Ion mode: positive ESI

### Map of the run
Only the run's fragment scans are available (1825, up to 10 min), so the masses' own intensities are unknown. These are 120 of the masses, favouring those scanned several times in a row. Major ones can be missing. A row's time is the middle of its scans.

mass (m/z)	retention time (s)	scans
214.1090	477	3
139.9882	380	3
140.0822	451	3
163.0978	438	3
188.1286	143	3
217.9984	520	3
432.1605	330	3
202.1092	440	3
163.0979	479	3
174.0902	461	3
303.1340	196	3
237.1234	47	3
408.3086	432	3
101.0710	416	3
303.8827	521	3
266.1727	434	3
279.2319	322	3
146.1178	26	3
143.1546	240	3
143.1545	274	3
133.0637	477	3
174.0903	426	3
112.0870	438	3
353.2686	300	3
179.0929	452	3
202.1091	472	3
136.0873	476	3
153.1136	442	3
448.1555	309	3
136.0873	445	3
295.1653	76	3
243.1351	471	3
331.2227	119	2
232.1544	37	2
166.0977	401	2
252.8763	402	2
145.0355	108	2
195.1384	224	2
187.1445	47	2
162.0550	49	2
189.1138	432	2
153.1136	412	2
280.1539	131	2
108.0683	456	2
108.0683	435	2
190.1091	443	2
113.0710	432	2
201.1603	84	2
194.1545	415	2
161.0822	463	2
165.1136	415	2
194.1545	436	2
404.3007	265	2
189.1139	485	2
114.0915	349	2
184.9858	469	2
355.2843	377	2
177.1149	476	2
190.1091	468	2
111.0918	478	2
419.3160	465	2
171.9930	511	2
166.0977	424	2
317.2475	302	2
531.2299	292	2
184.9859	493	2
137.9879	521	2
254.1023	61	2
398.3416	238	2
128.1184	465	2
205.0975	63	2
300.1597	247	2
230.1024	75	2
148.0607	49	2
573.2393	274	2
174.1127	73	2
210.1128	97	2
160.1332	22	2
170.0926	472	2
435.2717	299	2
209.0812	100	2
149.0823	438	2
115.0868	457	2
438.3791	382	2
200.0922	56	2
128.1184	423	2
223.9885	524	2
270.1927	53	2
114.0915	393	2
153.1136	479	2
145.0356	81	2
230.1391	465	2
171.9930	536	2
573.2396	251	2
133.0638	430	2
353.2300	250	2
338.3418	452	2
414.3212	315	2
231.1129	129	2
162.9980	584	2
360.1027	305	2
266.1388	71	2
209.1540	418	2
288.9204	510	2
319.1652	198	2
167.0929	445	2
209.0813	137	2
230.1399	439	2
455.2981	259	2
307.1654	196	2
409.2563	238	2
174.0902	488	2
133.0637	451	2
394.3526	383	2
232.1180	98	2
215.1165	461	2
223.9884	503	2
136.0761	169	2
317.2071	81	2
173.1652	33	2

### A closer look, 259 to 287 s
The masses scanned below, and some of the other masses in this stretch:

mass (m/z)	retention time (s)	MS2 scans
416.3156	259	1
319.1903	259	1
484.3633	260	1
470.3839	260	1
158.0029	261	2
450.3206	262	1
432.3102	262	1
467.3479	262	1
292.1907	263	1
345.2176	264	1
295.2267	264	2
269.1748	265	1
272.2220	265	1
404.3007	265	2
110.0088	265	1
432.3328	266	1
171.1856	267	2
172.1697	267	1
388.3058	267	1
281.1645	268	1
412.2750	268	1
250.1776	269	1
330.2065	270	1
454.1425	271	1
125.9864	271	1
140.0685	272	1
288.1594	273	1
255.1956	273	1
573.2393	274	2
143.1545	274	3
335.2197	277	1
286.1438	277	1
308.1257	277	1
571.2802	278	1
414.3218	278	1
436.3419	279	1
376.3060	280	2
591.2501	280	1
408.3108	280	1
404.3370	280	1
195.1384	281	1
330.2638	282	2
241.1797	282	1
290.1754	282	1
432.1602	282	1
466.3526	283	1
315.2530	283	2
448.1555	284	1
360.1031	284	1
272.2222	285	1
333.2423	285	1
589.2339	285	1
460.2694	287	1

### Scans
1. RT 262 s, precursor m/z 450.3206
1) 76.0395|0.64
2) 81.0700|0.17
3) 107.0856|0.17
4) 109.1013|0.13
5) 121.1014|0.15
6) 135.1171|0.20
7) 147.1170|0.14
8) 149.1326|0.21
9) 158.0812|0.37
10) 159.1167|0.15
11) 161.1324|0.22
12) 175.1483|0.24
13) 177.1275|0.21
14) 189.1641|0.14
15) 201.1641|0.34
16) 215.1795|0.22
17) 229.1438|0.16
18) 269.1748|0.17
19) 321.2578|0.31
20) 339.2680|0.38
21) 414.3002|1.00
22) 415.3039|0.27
C26H43NO5, seen as [M+H]+. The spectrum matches Glycoursodeoxycholic acid, CC(CCC(=O)NCC(=O)O)C1CCC2C3C(O)CC4CC(O)CCC4(C)C3CCC12C (MSI level 2). Belongs to Steroids and steroid derivatives.
Annotated peaks: 76.0395 = C2H6NO2+; 81.0700 = C6H9+; 107.0856 = C8H11+; 109.1013 = C8H13+; 121.1014 = C9H13+; 135.1171 = C10H15+; 147.1170 = C11H15+; 149.1326 = C11H17+; 158.0812 = C7H12NO3+ from *C(C)CCC(=O)NCC(=O)O; 159.1167 = C12H15+; 161.1324 = C12H17+; 175.1483 = C13H19+; 177.1275 = C12H17O+; 189.1641 = C14H21+; 201.1641 = C15H21+; 215.1795 = C16H23+; 321.2578 = C24H33+; 339.2680 = C24H35O+; 414.3002 = C26H40NO3+ (2 H2O lost)

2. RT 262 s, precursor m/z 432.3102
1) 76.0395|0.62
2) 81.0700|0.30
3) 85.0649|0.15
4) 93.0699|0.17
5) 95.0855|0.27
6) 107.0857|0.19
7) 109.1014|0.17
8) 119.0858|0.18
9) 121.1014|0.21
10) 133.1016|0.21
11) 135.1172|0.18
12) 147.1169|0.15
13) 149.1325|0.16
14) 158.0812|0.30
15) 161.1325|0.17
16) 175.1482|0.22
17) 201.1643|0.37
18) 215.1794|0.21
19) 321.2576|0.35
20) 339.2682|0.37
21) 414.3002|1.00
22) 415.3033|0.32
Elutes with scan 1, and the two masses fit one molecule, C26H43NO5, as [M+H]+ there and [M+H-H2O]+ here. The ion is then C26H42NO4+.
Annotated peaks: 76.0395 = C2H6NO2+; 81.0700 = C6H9+; 85.0649 = C5H9O+; 93.0699 = C7H9+; 95.0855 = C7H11+; 107.0857 = C8H11+; 109.1014 = C8H13+; 119.0858 = C9H11+; 121.1014 = C9H13+; 133.1016 = C10H13+; 135.1172 = C10H15+; 147.1169 = C11H15+; 149.1325 = C11H17+; 158.0812 = C7H12NO3+; 161.1325 = C12H17+; 175.1482 = C13H19+; 201.1643 = C15H21+; 215.1794 = C16H23+; 321.2576 = C24H33+; 339.2682 = C24H35O+ (C2H7NO3 lost); 414.3002 = C26H40NO3+ (H2O lost)

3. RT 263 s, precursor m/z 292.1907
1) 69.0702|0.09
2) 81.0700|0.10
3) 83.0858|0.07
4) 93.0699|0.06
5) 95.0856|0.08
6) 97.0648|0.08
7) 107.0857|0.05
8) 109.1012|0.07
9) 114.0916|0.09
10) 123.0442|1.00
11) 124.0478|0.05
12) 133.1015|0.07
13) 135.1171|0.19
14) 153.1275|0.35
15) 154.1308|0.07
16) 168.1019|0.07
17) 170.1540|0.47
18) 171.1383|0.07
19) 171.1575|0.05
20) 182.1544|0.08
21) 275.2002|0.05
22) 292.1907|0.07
Tentatively N-[(3,4-dihydroxyphenyl)methyl]-8-methylnon-6-enamide, CC(C)C=CCCCCC(=O)NCc1ccc(O)c(O)c1 (C17H25NO3, [M+H]+). (p = 0.60).
Candidates for C17H25NO3 [M+H]+, with the chance of each: N-[(3,4-dihydroxyphenyl)methyl]-8-methylnon-6-enamide, CC(C)C=CCCCCC(=O)NCc1ccc(O)c(O)c1 0.60; not listed 0.40
Annotated peaks: 69.0702 = C5H9+; 81.0700 = C6H9+; 83.0858 = C6H11+; 93.0699 = C7H9+; 95.0856 = C7H11+; 97.0648 = C6H9O+; 107.0857 = C8H11+; 109.1012 = C8H13+; 114.0916 = C6H12NO+; 123.0442 = C7H7O2+; 133.1015 = C10H13+; 135.1171 = C10H15+; 153.1275 = C10H17O+; 168.1019 = C9H14NO2+; 170.1540 = C10H20NO+; 171.1383 = C10H19O2+; 182.1544 = C11H20NO+; 292.1907 = C17H26NO3+ precursor

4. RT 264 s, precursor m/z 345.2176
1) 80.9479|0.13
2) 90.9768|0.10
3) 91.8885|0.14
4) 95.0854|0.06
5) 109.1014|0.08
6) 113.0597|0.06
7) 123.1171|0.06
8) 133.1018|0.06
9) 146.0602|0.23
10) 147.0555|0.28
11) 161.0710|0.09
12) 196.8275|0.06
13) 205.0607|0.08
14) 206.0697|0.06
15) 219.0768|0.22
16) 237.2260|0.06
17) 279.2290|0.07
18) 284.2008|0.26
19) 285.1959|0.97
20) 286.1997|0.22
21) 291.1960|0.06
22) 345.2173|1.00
Likely formula C20H28N2O3 ([M+H]+, ion C20H29N2O3+). A better scan would help confirm this. (p = 0.80).
Annotated peaks: 95.0854 = C7H11+; 109.1014 = C8H13+; 113.0597 = C6H9O2+; 123.1171 = C9H15+; 133.1018 = C10H13+; 146.0602 = C9H8NO+; 147.0555 = C8H7N2O+; 161.0710 = C9H9N2O+; 205.0607 = C10H9N2O3+; 219.0768 = C11H11N2O3+; 284.2008 = C19H26NO+ (CH3NO2 lost); 285.1959 = C18H25N2O+ (C2H4O2 lost); 291.1960 = C18H27O3+ (C2H2N2 lost); 345.2173 = C20H29N2O3+ precursor

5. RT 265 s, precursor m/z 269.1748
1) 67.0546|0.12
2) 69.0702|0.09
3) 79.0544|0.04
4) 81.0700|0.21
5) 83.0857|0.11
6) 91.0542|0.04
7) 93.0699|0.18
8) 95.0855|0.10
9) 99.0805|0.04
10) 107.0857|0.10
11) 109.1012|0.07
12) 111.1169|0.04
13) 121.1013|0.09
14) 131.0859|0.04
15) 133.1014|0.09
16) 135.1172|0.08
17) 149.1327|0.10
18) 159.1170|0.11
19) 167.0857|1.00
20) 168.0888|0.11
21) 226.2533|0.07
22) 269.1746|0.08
Likely formula C15H24O4 ([M+H]+, ion C15H25O4+). (p = 0.73).
Annotated peaks: 67.0546 = C5H7+; 69.0702 = C5H9+; 79.0544 = C6H7+; 81.0700 = C6H9+; 83.0857 = C6H11+; 91.0542 = C7H7+; 93.0699 = C7H9+; 95.0855 = C7H11+; 99.0805 = C6H11O+; 107.0857 = C8H11+; 109.1012 = C8H13+; 111.1169 = C8H15+; 121.1013 = C9H13+; 131.0859 = C10H11+; 133.1014 = C10H13+; 135.1172 = C10H15+; 149.1327 = C11H17+; 159.1170 = C12H15+; 167.0857 = C13H11+; 269.1746 = C15H25O4+ precursor

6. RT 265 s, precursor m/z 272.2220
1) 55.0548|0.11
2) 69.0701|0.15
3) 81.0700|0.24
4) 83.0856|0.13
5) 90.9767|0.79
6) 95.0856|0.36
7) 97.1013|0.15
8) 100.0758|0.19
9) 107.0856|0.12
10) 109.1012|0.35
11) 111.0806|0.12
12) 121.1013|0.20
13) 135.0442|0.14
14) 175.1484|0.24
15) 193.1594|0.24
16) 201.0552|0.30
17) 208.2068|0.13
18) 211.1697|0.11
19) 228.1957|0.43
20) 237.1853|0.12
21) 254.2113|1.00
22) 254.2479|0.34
Likely formula C15H29NO3 ([M+H]+, ion C15H30NO3+). (p = 0.78).
Annotated peaks: 55.0548 = C4H7+; 69.0701 = C5H9+; 81.0700 = C6H9+; 83.0856 = C6H11+; 95.0856 = C7H11+; 97.1013 = C7H13+; 100.0758 = C5H10NO+; 107.0856 = C8H11+; 109.1012 = C8H13+; 111.0806 = C7H11O+; 121.1013 = C9H13+; 175.1484 = C13H19+; 193.1594 = C13H21O+; 208.2068 = C14H26N+ (CH2O2 + H2O lost); 211.1697 = C13H23O2+ (C2H7NO lost); 228.1957 = C13H26NO2+ (C2H4O lost); 237.1853 = C15H25O2+ (H2O + NH3 lost); 254.2113 = C15H28NO2+ (H2O lost)

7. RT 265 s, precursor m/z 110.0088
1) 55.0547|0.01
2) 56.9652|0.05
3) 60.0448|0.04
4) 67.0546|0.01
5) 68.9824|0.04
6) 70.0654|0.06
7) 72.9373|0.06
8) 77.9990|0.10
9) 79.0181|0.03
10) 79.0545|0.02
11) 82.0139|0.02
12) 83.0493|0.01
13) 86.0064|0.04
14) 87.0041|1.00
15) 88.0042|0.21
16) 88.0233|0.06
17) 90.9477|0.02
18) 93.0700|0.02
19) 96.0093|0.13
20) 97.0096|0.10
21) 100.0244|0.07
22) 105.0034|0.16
Probably not a sample metabolite as such: magnesium adduct ion, MgC3H4NO2+. (p = 0.94)

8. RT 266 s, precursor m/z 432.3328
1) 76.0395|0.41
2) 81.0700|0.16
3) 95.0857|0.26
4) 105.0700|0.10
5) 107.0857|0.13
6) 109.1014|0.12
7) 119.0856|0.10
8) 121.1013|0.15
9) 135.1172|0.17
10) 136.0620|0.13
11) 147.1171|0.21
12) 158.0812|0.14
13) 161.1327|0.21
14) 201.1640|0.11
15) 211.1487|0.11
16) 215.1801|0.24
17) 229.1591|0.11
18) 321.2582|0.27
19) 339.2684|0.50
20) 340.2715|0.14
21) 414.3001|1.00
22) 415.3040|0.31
Best ion formula, uncertain: C23H46NO6+. This ion alone may not settle the call. (p = 0.57).
Annotated peaks: 76.0395 = C2H6NO2+; 81.0700 = C6H9+; 95.0857 = C7H11+; 105.0700 = C8H9+; 107.0857 = C8H11+; 109.1014 = C8H13+; 119.0856 = C9H11+; 121.1013 = C9H13+; 135.1172 = C10H15+; 147.1171 = C11H15+; 158.0812 = C7H12NO3+; 161.1327 = C12H17+; 201.1640 = C15H21+; 211.1487 = C16H19+; 215.1801 = C16H23+; 229.1591 = C16H21O+

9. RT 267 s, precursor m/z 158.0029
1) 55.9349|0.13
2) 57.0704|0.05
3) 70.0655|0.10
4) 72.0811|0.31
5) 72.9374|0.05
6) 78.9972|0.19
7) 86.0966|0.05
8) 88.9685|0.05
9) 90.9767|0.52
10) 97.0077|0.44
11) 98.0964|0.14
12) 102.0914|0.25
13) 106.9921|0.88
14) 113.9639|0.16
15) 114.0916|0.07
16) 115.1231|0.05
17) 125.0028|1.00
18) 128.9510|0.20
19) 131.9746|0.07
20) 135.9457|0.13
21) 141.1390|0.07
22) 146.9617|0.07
No formula scored well. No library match.

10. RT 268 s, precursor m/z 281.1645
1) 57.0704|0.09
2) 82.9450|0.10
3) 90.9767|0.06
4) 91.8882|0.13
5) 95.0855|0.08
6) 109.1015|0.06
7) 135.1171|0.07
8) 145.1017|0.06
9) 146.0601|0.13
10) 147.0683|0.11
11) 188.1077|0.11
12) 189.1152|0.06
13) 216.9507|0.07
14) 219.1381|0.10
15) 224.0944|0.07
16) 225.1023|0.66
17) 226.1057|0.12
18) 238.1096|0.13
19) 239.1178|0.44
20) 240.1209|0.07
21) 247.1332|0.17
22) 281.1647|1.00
Best ion formula, uncertain: C18H21N2O+. (p = 0.73).
Annotated peaks: 57.0704 = C4H9+; 95.0855 = C7H11+; 109.1015 = C8H13+; 135.1171 = C10H15+; 145.1017 = C11H13+; 146.0601 = C9H8NO+; 147.0683 = C9H9NO+•; 188.1077 = C12H14NO+ (C6H7N lost); 224.0944 = C14H12N2O+•; 225.1023 = C14H13N2O+ (C4H8 lost); 238.1096 = C15H14N2O+•; 239.1178 = C15H15N2O+ (C3H6 lost); 281.1647 = C18H21N2O+ precursor

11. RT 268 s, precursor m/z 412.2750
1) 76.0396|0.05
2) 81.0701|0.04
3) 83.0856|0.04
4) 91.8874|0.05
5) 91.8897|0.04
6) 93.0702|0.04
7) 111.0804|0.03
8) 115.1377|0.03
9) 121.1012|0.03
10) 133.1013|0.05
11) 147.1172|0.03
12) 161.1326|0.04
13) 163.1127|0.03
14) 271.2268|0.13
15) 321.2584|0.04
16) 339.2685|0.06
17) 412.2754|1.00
Low-mass fragments fit 161.1326 C12H17+, 147.1172 C11H15+, 133.1013 C10H13+, 121.1012 C9H13+, 111.0804 C7H11O+, 93.0702 C7H9+, 83.0856 C6H11+, 81.0701 C6H9+, 76.0396 C2H6NO2+. No formula scored well. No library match.

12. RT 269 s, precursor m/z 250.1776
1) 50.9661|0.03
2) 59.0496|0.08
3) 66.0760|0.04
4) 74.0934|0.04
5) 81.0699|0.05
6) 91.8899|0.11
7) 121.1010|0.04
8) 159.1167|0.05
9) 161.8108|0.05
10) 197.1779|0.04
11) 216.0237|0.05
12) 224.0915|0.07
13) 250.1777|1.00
Ion formula C13H25NNaO2+; adduct and structure open. This ion alone may not settle the call.

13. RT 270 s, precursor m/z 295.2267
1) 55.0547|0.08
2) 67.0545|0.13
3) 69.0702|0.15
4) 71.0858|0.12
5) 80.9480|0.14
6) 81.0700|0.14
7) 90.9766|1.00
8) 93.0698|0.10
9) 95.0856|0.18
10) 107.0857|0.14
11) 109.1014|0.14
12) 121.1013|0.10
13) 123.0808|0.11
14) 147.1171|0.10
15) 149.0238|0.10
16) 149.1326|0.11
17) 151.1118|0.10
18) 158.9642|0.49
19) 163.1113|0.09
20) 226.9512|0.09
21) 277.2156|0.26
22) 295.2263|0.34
Likely formula C18H30O3 ([M+H]+, ion C18H31O3+). (p = 0.81).
Annotated peaks: 55.0547 = C4H7+; 67.0545 = C5H7+; 69.0702 = C5H9+; 71.0858 = C5H11+; 81.0700 = C6H9+; 93.0698 = C7H9+; 95.0856 = C7H11+; 107.0857 = C8H11+; 109.1014 = C8H13+; 121.1013 = C9H13+; 123.0808 = C8H11O+; 147.1171 = C11H15+; 149.1326 = C11H17+; 151.1118 = C10H15O+; 163.1113 = C11H15O+; 277.2156 = C18H29O2+ (H2O lost); 295.2263 = C18H31O3+ precursor

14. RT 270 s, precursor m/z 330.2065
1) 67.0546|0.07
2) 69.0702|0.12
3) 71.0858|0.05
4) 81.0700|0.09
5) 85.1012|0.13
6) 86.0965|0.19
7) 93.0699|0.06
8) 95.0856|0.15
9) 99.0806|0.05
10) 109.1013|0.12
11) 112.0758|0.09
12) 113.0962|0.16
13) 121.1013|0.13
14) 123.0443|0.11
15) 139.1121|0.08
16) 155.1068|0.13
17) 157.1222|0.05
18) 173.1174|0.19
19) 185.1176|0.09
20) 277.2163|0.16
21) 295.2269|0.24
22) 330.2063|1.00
Likely formula C20H27NO3 ([M+H]+, ion C20H28NO3+). (p = 0.70).
Annotated peaks: 67.0546 = C5H7+; 69.0702 = C5H9+; 71.0858 = C5H11+; 81.0700 = C6H9+; 85.1012 = C6H13+; 86.0965 = C5H12N+; 93.0699 = C7H9+; 95.0856 = C7H11+; 99.0806 = C6H11O+; 109.1013 = C8H13+; 112.0758 = C6H10NO+; 113.0962 = C7H13O+; 121.1013 = C9H13+; 123.0443 = C7H7O2+; 139.1121 = C9H15O+; 155.1068 = C9H15O2+; 157.1222 = C9H17O2+; 173.1174 = C9H17O3+; 185.1176 = C10H17O3+; 330.2063 = C20H28NO3+ precursor

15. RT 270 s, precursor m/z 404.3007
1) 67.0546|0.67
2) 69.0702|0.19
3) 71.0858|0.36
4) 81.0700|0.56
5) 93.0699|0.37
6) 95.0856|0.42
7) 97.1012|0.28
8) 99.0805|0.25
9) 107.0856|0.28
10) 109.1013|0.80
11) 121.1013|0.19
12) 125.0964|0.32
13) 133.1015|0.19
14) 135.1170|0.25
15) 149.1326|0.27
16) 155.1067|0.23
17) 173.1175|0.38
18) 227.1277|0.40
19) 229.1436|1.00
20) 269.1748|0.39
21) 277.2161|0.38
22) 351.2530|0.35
Likely formula C21H38O6 ([M+NH4]+, ion C21H42NO6+). (p = 0.97).
Annotated peaks: 67.0546 = C5H7+; 69.0702 = C5H9+; 71.0858 = C5H11+; 81.0700 = C6H9+; 93.0699 = C7H9+; 95.0856 = C7H11+; 97.1012 = C7H13+; 99.0805 = C6H11O+; 107.0856 = C8H11+; 109.1013 = C8H13+; 121.1013 = C9H13+; 125.0964 = C8H13O+; 133.1015 = C10H13+; 135.1170 = C10H15+; 149.1326 = C11H17+; 155.1067 = C9H15O2+; 173.1175 = C9H17O3+; 229.1436 = C12H21O4+; 277.2161 = C18H29O2+; 351.2530 = C21H35O4+ (2 H2O + NH3 lost)

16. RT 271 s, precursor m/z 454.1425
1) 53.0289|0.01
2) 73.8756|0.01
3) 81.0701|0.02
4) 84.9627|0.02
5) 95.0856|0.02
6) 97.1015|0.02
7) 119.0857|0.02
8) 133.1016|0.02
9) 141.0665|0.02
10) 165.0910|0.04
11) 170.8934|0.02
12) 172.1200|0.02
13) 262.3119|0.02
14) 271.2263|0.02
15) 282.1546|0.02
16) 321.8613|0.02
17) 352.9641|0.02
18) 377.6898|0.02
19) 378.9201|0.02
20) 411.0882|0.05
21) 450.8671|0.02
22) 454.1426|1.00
Best ion formula, uncertain: C26H22FNNaO4+. This ion alone may not settle the call.

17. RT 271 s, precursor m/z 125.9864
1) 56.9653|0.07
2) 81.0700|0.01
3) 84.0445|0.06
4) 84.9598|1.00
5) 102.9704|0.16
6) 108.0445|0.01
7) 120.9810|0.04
Probably not a sample metabolite as such: calcium adduct ion, CaC3H4NO2+. (p = 0.65)

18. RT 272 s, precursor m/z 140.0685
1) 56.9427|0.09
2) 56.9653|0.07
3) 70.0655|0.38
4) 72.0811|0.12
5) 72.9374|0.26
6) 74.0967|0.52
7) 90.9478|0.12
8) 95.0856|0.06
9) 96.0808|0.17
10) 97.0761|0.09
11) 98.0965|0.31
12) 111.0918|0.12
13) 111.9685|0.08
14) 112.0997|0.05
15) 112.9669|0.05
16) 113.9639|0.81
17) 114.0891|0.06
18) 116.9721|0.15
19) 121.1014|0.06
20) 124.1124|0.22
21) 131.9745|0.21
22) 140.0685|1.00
Low-mass fragments fit 72.0811 C4H10N+, 70.0655 C4H8N+. No formula scored well. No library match.

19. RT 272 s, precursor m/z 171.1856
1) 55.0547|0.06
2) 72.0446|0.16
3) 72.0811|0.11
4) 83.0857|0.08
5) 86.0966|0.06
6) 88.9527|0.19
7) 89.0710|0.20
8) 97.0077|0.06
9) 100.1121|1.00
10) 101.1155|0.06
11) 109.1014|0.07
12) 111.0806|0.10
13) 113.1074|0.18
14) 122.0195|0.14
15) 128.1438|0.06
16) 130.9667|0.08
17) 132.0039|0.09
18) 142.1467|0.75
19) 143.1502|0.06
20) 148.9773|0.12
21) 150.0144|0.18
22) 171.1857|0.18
Likely formula C10H22N2 ([M+H]+, ion C10H23N2+). (p = 0.84).
Annotated peaks: 55.0547 = C4H7+; 72.0811 = C4H10N+ (C6H13N lost); 83.0857 = C6H11+ (C4H12N2 lost); 86.0966 = C5H12N+ (C5H11N lost); 100.1121 = C6H14N+ (C4H9N lost); 113.1074 = C6H13N2+ (C4H10 lost); 128.1438 = C8H18N+ (C2H5N lost); 171.1857 = C10H23N2+ precursor

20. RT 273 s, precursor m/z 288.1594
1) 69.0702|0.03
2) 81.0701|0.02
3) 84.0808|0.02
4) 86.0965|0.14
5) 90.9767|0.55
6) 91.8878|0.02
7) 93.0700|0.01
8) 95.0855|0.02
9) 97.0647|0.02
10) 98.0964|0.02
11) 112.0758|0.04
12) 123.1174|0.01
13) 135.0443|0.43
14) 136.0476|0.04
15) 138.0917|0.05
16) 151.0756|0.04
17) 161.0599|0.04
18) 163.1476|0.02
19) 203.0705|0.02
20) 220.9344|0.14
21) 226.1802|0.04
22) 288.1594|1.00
[M+H]+ of C17H21NO3, probably Piperanine, O=C(C=CCCc1ccc2c(c1)OCO2)N1CCCCC1.

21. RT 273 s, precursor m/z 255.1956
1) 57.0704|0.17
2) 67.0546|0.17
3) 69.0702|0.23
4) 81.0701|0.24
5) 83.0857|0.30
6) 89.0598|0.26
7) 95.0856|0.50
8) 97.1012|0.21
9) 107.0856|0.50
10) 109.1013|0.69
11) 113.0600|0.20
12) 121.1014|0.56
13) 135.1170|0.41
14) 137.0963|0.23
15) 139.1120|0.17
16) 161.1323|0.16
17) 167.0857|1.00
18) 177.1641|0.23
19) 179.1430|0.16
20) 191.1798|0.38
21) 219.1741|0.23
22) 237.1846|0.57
Likely formula C15H26O3 ([M+H]+, ion C15H27O3+). (p = 0.88).
Annotated peaks: 57.0704 = C4H9+; 67.0546 = C5H7+; 69.0702 = C5H9+; 81.0701 = C6H9+; 83.0857 = C6H11+; 95.0856 = C7H11+; 97.1012 = C7H13+; 107.0856 = C8H11+; 109.1013 = C8H13+; 113.0600 = C6H9O2+; 121.1014 = C9H13+; 135.1170 = C10H15+; 137.0963 = C9H13O+; 139.1120 = C9H15O+; 161.1323 = C12H17+; 177.1641 = C13H21+ (C2H6O3 lost); 179.1430 = C12H19O+ (C3H8O2 lost); 191.1798 = C14H23+ (CH2O2 + H2O lost); 219.1741 = C15H23O+ (2 H2O lost); 237.1846 = C15H25O2+ (H2O lost)

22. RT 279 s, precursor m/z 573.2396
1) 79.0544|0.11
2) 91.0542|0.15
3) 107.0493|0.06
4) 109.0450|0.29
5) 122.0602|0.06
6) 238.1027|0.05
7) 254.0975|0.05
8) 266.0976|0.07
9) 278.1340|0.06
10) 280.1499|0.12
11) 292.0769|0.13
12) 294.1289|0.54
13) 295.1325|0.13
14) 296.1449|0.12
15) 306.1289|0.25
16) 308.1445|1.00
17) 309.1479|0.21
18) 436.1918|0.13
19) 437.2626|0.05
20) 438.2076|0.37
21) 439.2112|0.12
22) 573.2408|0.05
Likely formula C33H33FN2O6 ([M+H]+, ion C33H34FN2O6+). (p = 0.76).
Annotated peaks: 79.0544 = C6H7+; 91.0542 = C7H7+; 107.0493 = C7H7O+; 109.0450 = C7H6F+; 122.0602 = C7H8NO+; 238.1027 = C16H13FN+; 278.1340 = C19H17FN+; 280.1499 = C19H19FN+; 573.2408 = C33H34FN2O6+ precursor

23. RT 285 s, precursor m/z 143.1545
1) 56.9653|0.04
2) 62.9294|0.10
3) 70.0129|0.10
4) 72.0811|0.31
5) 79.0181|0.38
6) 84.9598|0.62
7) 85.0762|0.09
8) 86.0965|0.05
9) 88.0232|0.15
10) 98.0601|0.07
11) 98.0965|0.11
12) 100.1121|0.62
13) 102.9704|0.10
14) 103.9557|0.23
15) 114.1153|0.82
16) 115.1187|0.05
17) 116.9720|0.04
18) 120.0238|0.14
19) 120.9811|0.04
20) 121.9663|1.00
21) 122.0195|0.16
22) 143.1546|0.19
Likely formula C8H18N2 ([M+H]+, ion C8H19N2+). Much of the strong signal is not assigned to this ion.

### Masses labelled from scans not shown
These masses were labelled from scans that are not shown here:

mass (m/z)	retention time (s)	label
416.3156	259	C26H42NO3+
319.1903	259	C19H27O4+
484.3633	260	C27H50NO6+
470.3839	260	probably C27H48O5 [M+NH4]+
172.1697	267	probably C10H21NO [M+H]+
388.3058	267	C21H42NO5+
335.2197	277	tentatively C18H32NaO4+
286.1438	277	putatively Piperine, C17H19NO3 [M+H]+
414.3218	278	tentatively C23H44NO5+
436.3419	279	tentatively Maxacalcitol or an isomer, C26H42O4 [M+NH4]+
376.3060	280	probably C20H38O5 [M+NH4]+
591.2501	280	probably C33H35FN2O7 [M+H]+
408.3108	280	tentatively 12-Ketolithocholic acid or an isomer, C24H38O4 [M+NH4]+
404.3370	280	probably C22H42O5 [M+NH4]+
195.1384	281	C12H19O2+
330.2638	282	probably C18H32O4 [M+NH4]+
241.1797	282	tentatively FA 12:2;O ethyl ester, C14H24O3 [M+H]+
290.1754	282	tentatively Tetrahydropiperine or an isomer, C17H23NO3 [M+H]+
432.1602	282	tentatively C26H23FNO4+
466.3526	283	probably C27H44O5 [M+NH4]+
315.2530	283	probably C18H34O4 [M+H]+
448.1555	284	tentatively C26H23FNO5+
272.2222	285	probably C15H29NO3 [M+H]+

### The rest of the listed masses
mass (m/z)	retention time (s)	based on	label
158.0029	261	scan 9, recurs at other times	unknown (perhaps background, or a peak's tail)
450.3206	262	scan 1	putatively Glycoursodeoxycholic acid, C26H43NO5 [M+H]+
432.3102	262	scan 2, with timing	probably [M+H-H2O]+ of the molecule that gives 450.3206 (putatively Glycoursodeoxycholic acid)
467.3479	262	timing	probably [M+NH4]+ of the molecule that gives 450.3206 (putatively Glycoursodeoxycholic acid)
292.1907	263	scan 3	tentatively N-[(3,4-dihydroxyphenyl)methyl]-8-methylnon-6-enamide, C17H25NO3 [M+H]+
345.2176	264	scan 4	probably C20H28N2O3 [M+H]+
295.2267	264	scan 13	probably C18H30O3 [M+H]+
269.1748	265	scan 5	probably C15H24O4 [M+H]+
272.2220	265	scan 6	probably C15H29NO3 [M+H]+
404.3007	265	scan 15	probably C21H38O6 [M+NH4]+
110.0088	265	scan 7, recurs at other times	probably a magnesium adduct ion (perhaps background, or a peak's tail)
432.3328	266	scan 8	tentatively C23H46NO6+
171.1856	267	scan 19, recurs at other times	probably C10H22N2 [M+H]+ (perhaps background, or a peak's tail)
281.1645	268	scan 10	tentatively C18H21N2O+
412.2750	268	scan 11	unknown
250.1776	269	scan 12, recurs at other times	probably C13H25NNaO2+ (perhaps background, or a peak's tail)
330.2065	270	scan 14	probably C20H27NO3 [M+H]+
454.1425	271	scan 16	tentatively C26H22FNNaO4+
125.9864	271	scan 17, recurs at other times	probably a calcium adduct ion (perhaps background, or a peak's tail)
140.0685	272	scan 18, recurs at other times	unknown (perhaps background, or a peak's tail)
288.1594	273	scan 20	likely Piperanine, C17H21NO3 [M+H]+
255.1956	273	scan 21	probably C15H26O3 [M+H]+
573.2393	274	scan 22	probably C33H33FN2O6 [M+H]+
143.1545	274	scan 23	probably C8H18N2 [M+H]+ (the spectrum may be mixed)
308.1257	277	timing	probably [M+Na]+ of the molecule that gives 286.1438 (putatively Piperine)
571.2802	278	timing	probably [2M+H]+ of the molecule that gives 286.1438 (putatively Piperine)
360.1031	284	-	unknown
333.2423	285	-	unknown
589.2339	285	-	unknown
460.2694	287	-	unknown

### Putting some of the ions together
- At 262 s, 3 masses probably come from one molecule, putatively Glycoursodeoxycholic acid (C26H43NO5): 450.3206 [M+H]+, 467.3479 [M+NH4]+ and 432.3102 [M+H-H2O]+.
- At 277 s, 3 masses probably come from one molecule, putatively Piperine (C17H19NO3): 286.1438 [M+H]+, 308.1257 [M+Na]+ and 571.2802 [2M+H]+.